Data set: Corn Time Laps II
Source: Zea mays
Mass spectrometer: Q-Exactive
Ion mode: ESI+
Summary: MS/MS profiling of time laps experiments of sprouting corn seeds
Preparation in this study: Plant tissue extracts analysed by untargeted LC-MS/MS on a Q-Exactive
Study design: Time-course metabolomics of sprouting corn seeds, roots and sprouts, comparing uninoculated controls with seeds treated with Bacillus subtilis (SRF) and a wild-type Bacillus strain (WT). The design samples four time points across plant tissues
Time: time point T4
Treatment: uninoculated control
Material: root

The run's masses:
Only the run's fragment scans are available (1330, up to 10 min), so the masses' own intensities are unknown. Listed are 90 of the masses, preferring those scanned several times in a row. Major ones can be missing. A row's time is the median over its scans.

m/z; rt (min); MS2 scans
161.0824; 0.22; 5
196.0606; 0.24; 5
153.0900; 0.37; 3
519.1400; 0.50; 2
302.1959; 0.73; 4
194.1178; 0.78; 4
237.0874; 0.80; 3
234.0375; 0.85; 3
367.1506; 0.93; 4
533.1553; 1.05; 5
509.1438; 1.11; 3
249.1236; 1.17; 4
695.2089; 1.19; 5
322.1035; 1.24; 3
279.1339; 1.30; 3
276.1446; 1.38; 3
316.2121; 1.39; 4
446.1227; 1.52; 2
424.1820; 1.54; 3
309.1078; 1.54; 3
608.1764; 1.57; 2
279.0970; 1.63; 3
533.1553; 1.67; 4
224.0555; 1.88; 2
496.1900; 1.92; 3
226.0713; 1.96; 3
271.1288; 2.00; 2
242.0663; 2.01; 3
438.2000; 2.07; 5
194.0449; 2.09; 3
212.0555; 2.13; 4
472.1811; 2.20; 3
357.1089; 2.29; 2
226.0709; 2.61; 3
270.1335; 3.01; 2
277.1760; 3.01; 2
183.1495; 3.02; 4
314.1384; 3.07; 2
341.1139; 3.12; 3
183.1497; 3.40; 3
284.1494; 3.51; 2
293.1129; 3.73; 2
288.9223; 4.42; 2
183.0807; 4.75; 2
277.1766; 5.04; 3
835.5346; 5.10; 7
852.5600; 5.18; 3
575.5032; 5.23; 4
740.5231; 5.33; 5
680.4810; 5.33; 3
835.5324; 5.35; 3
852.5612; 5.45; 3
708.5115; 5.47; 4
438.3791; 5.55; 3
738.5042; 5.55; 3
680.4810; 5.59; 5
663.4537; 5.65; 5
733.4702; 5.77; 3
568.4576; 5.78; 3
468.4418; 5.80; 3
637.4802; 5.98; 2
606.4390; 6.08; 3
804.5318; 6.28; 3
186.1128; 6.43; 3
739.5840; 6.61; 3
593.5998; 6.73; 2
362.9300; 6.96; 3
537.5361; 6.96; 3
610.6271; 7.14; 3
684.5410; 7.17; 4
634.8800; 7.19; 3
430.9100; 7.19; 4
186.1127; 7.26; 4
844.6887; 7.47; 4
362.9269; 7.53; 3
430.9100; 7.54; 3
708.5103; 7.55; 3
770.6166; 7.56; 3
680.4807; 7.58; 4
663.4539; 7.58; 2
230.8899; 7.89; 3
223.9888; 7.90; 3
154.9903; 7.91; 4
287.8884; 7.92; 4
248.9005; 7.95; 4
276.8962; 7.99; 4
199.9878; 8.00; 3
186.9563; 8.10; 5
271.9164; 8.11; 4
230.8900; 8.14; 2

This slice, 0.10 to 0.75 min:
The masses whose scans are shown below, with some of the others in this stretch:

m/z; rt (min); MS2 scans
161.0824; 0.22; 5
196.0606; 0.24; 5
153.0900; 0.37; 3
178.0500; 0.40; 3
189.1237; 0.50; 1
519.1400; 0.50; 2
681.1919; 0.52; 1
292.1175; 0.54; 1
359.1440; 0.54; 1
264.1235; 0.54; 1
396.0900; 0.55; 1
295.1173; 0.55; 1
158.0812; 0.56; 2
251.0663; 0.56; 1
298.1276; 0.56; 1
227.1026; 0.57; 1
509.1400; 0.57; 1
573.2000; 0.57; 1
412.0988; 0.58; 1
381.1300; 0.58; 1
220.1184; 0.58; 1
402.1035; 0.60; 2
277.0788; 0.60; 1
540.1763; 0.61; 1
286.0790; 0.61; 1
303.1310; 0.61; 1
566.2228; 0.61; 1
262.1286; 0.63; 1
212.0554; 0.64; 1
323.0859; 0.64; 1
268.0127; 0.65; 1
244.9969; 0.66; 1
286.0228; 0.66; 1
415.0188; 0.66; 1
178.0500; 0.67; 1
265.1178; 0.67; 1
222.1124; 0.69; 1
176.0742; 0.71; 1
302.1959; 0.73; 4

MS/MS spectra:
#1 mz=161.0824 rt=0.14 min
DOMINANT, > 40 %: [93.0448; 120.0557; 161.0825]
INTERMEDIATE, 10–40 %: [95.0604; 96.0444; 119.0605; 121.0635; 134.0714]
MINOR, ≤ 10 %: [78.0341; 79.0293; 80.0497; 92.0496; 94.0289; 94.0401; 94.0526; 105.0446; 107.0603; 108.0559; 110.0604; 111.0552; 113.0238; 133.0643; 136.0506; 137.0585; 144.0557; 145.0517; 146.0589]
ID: Composition C8H9N4+; not identified further.
Peaks:
m/z 161.0825 C8H9N4+ precursor
m/z 134.0714 C7H8N3+ loss of HCN
m/z 121.0635 C6H7N3+•
m/z 120.0557 C6H6N3+ loss of C2H3N
m/z 119.0605 C7H7N2+ loss of CH2N2
m/z 108.0559 C5H6N3+ loss of C3H3N
m/z 107.0603 C6H7N2+ loss of C2H2N2
m/z 95.0604 C5H7N2+ loss of C3H2N2
m/z 93.0448 C5H5N2+ loss of C3H4N2
m/z 92.0496 C6H6N+ loss of C2H3N3
m/z 79.0293 C4H3N2+ loss of C4H6N2

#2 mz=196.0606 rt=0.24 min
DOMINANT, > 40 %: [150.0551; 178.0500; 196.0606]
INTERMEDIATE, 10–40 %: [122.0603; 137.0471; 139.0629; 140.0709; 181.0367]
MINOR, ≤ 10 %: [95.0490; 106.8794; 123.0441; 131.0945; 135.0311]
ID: C9H10NO4+; most likely C9H9NO4 as [M+H]+. No structure assigned.
Chance of each structure for C9H9NO4 [M+H]+:
2-Hydroxy-7-methoxy-2H-1,4-benzoxazin-3(4H)-one, COc1ccc2c(c1)OC(O)C(=O)N2 (0.54)
none of these (0.46)
Peaks:
m/z 196.0606 C9H10NO4+ precursor
m/z 181.0367 C8H7NO4+•
m/z 178.0500 C9H8NO3+ loss of H2O
m/z 150.0551 C8H8NO2+ loss of CH2O2
m/z 140.0709 C7H10NO2+ loss of C2O2
m/z 139.0629 C7H9NO2+•
m/z 137.0471 C7H7NO2+•
m/z 123.0441 C7H7O2+ loss of C2H3NO2
m/z 122.0603 C7H8NO+ loss of C2H2O3
m/z 95.0490 C6H7O+

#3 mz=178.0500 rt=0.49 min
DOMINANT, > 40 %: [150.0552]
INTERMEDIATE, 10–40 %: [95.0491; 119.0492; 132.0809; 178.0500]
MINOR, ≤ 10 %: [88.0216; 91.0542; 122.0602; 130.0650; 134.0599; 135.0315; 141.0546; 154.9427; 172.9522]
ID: Composition C9H8NO3+; not identified further.
Peaks:
m/z 178.0500 C9H8NO3+ precursor
m/z 150.0552 C8H8NO2+ loss of CO
m/z 122.0602 C7H8NO+ loss of C2O2
m/z 119.0492 C8H7O+ loss of CHNO2
m/z 95.0491 C6H7O+ loss of C3HNO2
m/z 91.0542 C7H7+ loss of C2HNO3

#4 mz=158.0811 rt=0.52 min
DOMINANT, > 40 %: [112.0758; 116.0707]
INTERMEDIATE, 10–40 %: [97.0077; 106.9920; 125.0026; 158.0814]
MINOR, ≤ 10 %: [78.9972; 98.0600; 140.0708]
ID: [M+H]+ of C7H11NO3: N-acetylproline, CC(=O)N1CCCC1C(=O)O. Class: Carboxylic acids and derivatives.
Chance of each structure for C7H11NO3 [M+H]+:
N-acetylproline, CC(=O)N1CCCC1C(=O)O (0.96)
none of these (0.04)
Peaks:
m/z 158.0814 C7H12NO3+ precursor
m/z 140.0708 C7H10NO2+ loss of H2O
m/z 116.0707 C5H10NO2+ loss of C2H2O
m/z 112.0758 C6H10NO+ loss of CH2O2

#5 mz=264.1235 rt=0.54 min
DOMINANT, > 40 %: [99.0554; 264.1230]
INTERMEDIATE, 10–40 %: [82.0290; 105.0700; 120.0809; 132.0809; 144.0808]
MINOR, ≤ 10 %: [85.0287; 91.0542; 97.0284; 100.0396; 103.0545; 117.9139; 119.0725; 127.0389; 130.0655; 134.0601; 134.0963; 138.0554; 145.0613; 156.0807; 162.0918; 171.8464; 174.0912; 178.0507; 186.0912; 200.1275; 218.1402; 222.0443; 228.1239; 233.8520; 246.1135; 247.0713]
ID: Best ion formula, uncertain: C14H18NO4+.
Peaks:
m/z 264.1230 C14H18NO4+ precursor
m/z 178.0507 C9H8NO3+ loss of C5H10O
m/z 162.0918 C10H12NO+
m/z 156.0807 C11H10N+
m/z 144.0808 C10H10N+
m/z 132.0809 C9H10N+
m/z 130.0655 C9H8N+
m/z 120.0809 C8H10N+
m/z 105.0700 C8H9+
m/z 97.0284 C5H5O2+
m/z 91.0542 C7H7+
m/z 82.0290 C4H4NO+

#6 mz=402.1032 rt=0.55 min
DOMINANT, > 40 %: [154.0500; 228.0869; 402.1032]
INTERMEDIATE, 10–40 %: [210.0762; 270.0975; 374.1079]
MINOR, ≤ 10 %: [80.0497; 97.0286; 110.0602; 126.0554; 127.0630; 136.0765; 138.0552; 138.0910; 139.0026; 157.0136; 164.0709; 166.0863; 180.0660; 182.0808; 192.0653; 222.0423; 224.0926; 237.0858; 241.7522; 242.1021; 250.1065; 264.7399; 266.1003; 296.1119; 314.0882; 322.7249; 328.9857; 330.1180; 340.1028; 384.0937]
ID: Precursor ion composition C16H20NO11+; no structure assigned.
Peaks:
m/z 402.1032 C16H20NO11+ precursor
m/z 384.0937 C16H18NO10+ loss of H2O
m/z 374.1079 C15H20NO10+ loss of CO
m/z 330.1180 C14H20NO8+ loss of C2O3
m/z 270.0975 C12H16NO6+
m/z 228.0869 C10H14NO5+
m/z 210.0762 C10H12NO4+
m/z 180.0660 C9H10NO3+
m/z 166.0863 C9H12NO2+
m/z 164.0709 C9H10NO2+
m/z 154.0500 C7H8NO3+
m/z 138.0910 C8H12NO+
m/z 138.0552 C7H8NO2+

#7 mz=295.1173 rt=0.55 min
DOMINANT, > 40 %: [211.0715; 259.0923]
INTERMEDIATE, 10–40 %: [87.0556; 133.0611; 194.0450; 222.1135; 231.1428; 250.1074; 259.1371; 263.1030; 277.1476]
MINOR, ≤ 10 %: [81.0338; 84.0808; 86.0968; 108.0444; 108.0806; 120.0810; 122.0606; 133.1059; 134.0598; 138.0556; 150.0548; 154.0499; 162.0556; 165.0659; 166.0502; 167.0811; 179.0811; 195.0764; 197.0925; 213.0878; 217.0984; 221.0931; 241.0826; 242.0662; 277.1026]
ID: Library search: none. No confident formula. Small ions: 120.0810 C8H10N+, 87.0556 C3H7N2O+.

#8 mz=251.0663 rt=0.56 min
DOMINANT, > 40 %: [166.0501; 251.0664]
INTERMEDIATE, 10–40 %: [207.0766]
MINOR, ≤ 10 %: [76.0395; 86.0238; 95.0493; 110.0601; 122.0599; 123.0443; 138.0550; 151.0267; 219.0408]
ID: Best ion formula, uncertain: C11H11N2O5+. Possibly formed in the source.
Peaks:
m/z 251.0664 C11H11N2O5+ precursor
m/z 207.0766 C10H11N2O3+ loss of CO2
m/z 166.0501 C8H8NO3+ loss of C3H3NO2
m/z 138.0550 C7H8NO2+
m/z 110.0601 C6H8NO+
m/z 86.0238 C3H4NO2+

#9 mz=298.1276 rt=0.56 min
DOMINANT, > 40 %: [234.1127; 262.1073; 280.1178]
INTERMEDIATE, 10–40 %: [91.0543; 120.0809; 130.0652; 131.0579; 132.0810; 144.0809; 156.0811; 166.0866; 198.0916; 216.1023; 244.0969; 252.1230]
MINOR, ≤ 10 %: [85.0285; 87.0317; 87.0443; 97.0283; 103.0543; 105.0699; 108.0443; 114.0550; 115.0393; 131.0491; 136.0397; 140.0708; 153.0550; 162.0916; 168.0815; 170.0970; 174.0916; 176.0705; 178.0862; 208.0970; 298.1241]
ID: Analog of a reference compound (O=CC(NC(Cc1ccccc1)C(=O)O)C(O)C(O)C(O)CO); mass difference -30.0106, -CH2O. That gives C14H19NO6 ([M+H]+). The scaffold is a hypothesis.
Peaks:
m/z 280.1178 C14H18NO5+ loss of H2O
m/z 262.1073 C14H16NO4+ loss of 2 H2O
m/z 252.1230 C13H18NO4+ loss of CH2O2
m/z 244.0969 C14H14NO3+ loss of 3 H2O
m/z 234.1127 C13H16NO3+ loss of CH2O2 + H2O
m/z 216.1023 C13H14NO2+
m/z 208.0970 C11H14NO3+ loss of C3H6O3
m/z 198.0916 C13H12NO+
m/z 178.0862 C10H12NO2+
m/z 174.0916 C11H12NO+
m/z 170.0970 C12H12N+
m/z 168.0815 C12H10N+
m/z 166.0866 C9H12NO2+
m/z 162.0916 C10H12NO+
m/z 156.0811 C11H10N+
m/z 144.0809 C10H10N+
m/z 132.0810 C9H10N+
m/z 131.0491 C9H7O+
m/z 130.0652 C9H8N+
m/z 120.0809 C8H10N+
m/z 114.0550 C5H8NO2+
m/z 105.0699 C8H9+
m/z 103.0543 C8H7+
m/z 97.0283 C5H5O2+
m/z 91.0543 C7H7+
m/z 87.0443 C4H7O2+
m/z 85.0285 C4H5O2+

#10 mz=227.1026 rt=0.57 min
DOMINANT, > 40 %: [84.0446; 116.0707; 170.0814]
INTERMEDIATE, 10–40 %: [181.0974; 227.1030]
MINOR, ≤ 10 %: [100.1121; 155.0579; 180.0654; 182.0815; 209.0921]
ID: Composition C10H15N2O4+; not identified further. Class: Carboxylic acids and derivatives.
Peaks:
m/z 227.1030 C10H15N2O4+ precursor
m/z 209.0921 C10H13N2O3+ loss of H2O
m/z 181.0974 C9H13N2O2+ loss of CH2O2
m/z 170.0814 C8H12NO3+ loss of C2H3NO
m/z 116.0707 C5H10NO2+
m/z 84.0446 C4H6NO+

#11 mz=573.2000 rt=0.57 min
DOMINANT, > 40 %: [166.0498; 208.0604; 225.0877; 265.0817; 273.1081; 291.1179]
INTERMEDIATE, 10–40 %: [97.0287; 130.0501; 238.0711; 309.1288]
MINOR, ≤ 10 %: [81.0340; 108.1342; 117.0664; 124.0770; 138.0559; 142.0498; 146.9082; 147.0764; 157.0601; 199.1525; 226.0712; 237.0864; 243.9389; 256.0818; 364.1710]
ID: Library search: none. No confident formula. Small ions: 147.0764 C5H11N2O3+, 130.0501 C5H8NO3+, 97.0287 C5H5O2+, 81.0340 C5H5O+.

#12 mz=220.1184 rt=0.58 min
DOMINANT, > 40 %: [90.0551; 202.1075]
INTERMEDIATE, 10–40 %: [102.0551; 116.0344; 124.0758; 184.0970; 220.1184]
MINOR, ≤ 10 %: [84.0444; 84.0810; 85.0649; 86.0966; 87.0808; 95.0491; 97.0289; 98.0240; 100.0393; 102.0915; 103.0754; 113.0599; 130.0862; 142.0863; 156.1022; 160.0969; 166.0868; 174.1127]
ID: [M+H]+, C9H17NO5, CC(C)(CO)C(O)C(=O)NCCC(=O)O, pantothenic acid [level 2]. Class: Organic oxygen compounds > Organooxygen compounds.
Peaks:
m/z 220.1184 C9H18NO5+ precursor
m/z 202.1075 C9H16NO4+ loss of H2O
m/z 184.0970 C9H14NO3+ loss of 2 H2O
m/z 174.1127 C8H16NO3+ loss of CH2O2
m/z 166.0868 C9H12NO2+ loss of 3 H2O
m/z 160.0969 C7H14NO3+ (piece *CNC(=O)C(O)C(C)(C)CO)
m/z 156.1022 C8H14NO2+ loss of CH2O2 + H2O
m/z 142.0863 C7H12NO2+ loss of C2H6O3
m/z 124.0758 C7H10NO+
m/z 116.0344 C4H6NO3+ (piece *C(=O)NCCC(=O)O)
m/z 113.0599 C6H9O2+
m/z 103.0754 C5H11O2+ (piece *C(O)C(C)(C)CO)
m/z 100.0393 C4H6NO2+
m/z 98.0240 C4H4NO2+
m/z 95.0491 C6H7O+
m/z 90.0551 C3H8NO2+
m/z 87.0808 C5H11O+
m/z 86.0966 C5H12N+
m/z 85.0649 C5H9O+

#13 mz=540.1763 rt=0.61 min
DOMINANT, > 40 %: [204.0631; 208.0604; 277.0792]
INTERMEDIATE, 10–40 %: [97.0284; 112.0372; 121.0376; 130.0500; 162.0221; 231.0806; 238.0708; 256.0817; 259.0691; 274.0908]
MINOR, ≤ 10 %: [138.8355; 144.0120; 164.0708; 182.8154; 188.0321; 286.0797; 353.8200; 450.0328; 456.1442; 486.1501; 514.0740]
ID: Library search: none. No confident formula. Small ions: 130.0500 C5H8NO3+, 97.0284 C5H5O2+.

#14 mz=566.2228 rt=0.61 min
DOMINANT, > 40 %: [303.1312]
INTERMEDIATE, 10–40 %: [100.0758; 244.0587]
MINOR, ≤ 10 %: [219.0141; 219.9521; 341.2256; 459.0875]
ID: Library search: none. Tentative formulas, best first: C27H36NO12+, score 0.69. Small ions: 100.0758 C5H10NO+.

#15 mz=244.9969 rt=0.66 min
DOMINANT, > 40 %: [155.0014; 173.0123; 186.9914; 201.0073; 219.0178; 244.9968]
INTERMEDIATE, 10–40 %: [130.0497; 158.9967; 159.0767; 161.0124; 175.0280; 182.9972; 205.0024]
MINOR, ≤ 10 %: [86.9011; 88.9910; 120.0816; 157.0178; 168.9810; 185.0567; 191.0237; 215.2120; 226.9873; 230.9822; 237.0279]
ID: Reads as metal adduct ion.

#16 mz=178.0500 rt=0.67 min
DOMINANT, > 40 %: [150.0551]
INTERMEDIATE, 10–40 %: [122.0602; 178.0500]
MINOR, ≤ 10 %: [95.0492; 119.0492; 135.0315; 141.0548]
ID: C9H8NO3+; most likely C9H7NO3 as [M+H]+. No structure assigned.
Chance of each structure for C9H7NO3 [M+H]+:
5-Methoxyisatin, COc1ccc2c(c1)C(=O)C(=O)N2 (0.18)
none of these (0.82)
Peaks:
m/z 178.0500 C9H8NO3+ precursor
m/z 150.0551 C8H8NO2+ loss of CO
m/z 122.0602 C7H8NO+ loss of C2O2
m/z 119.0492 C8H7O+ loss of CHNO2
m/z 95.0492 C6H7O+ loss of C3HNO2

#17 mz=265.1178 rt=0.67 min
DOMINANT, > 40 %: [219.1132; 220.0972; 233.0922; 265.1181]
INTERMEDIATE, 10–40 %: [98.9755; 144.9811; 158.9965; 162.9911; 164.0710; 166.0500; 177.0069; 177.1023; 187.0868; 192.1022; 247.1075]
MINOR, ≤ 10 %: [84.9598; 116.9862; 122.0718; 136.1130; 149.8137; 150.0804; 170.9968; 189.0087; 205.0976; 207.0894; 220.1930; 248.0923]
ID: C13H17N2O4+; most likely C13H16N2O4 as [M+H]+. No structure assigned.
Peaks:
m/z 265.1181 C13H17N2O4+ precursor
m/z 248.0923 C13H14NO4+ loss of NH3
m/z 247.1075 C13H15N2O3+ loss of H2O
m/z 233.0922 C12H13N2O3+ loss of CH4O
m/z 220.0972 C12H14NO3+ loss of CH3NO
m/z 219.1132 C12H15N2O2+ loss of CH2O2
m/z 205.0976 C11H13N2O2+ loss of C2H4O2
m/z 192.1022 C11H14NO2+ loss of C2H3NO2
m/z 187.0868 C11H11N2O+ loss of C2H6O3
m/z 177.1023 C10H13N2O+ loss of C3H4O3
m/z 166.0500 C8H8NO3+ loss of C5H9NO
m/z 164.0710 C9H10NO2+

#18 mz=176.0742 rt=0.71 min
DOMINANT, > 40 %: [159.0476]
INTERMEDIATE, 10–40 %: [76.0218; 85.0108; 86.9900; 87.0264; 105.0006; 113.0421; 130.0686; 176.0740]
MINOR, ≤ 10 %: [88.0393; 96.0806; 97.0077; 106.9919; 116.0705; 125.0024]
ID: C7H14NO2S+; most likely C7H13NO2S as [M+H]+. No structure assigned. Class: Carboxylic acids and derivatives.
Chance of each structure for C7H13NO2S [M+H]+:
2-propyl-1,3-thiazolidine-4-carboxylic acid, CCCC1NC(C(=O)O)CS1 (0.23)
2-propan-2-yl-1,3-thiazolidine-4-carboxylic acid, CC(C)C1NC(C(=O)O)CS1 (0.07)
5,6-dimethylthiomorpholine-3-carboxylic acid, CC1NC(C(=O)O)CSC1C (0.05)
none of these (0.65)
Peaks:
m/z 176.0740 C7H14NO2S+ precursor
m/z 159.0476 C7H11O2S+ loss of NH3
m/z 130.0686 C6H12NS+ loss of CH2O2
m/z 113.0421 C6H9S+ loss of CH5NO2
m/z 105.0006 C3H5O2S+ loss of C4H9N
m/z 87.0264 C4H7S+ loss of C3H7NO2
m/z 86.9900 C3H3OS+ loss of C4H11NO
m/z 85.0108 C4H5S+ loss of C3H9NO2
m/z 76.0218 C2H6NS+

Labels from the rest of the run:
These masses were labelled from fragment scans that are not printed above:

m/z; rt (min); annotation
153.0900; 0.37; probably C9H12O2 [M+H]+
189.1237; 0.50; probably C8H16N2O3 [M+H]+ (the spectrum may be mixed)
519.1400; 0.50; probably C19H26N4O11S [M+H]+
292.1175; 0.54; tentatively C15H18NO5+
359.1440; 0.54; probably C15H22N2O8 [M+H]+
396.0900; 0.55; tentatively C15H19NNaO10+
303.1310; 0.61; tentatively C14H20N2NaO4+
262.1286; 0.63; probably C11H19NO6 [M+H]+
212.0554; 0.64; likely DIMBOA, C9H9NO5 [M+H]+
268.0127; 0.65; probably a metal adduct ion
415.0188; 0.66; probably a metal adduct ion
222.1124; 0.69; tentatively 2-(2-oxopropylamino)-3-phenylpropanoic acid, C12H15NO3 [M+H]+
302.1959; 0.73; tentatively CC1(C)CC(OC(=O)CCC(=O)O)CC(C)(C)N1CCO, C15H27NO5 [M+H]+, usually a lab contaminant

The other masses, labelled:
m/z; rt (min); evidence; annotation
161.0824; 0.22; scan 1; C8H9N4+
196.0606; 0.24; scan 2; probably C9H9NO4 [M+H]+
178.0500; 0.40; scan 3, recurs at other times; C9H8NO3+ (perhaps background, or a peak's tail)
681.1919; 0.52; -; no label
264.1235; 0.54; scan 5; tentatively C14H18NO4+
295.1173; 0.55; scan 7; no label
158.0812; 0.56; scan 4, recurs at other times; N-acetylproline, C7H11NO3 [M+H]+ (perhaps background, or a peak's tail)
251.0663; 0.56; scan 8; tentatively C11H11N2O5+
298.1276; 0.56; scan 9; probably C14H19NO6 [M+H]+
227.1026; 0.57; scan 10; C10H15N2O4+
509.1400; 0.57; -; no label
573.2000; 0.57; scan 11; no label
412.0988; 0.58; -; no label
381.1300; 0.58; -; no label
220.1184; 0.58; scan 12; putatively pantothenic acid, C9H17NO5 [M+H]+
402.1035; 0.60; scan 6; C16H20NO11+
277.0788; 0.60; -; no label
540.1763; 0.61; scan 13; no label
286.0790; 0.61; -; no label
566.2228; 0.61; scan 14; no label
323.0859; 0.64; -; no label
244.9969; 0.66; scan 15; probably a metal adduct ion
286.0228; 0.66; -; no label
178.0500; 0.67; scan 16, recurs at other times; probably C9H7NO3 [M+H]+ (perhaps background, or a peak's tail)
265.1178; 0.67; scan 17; probably C13H16N2O4 [M+H]+
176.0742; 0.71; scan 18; probably C7H13NO2S [M+H]+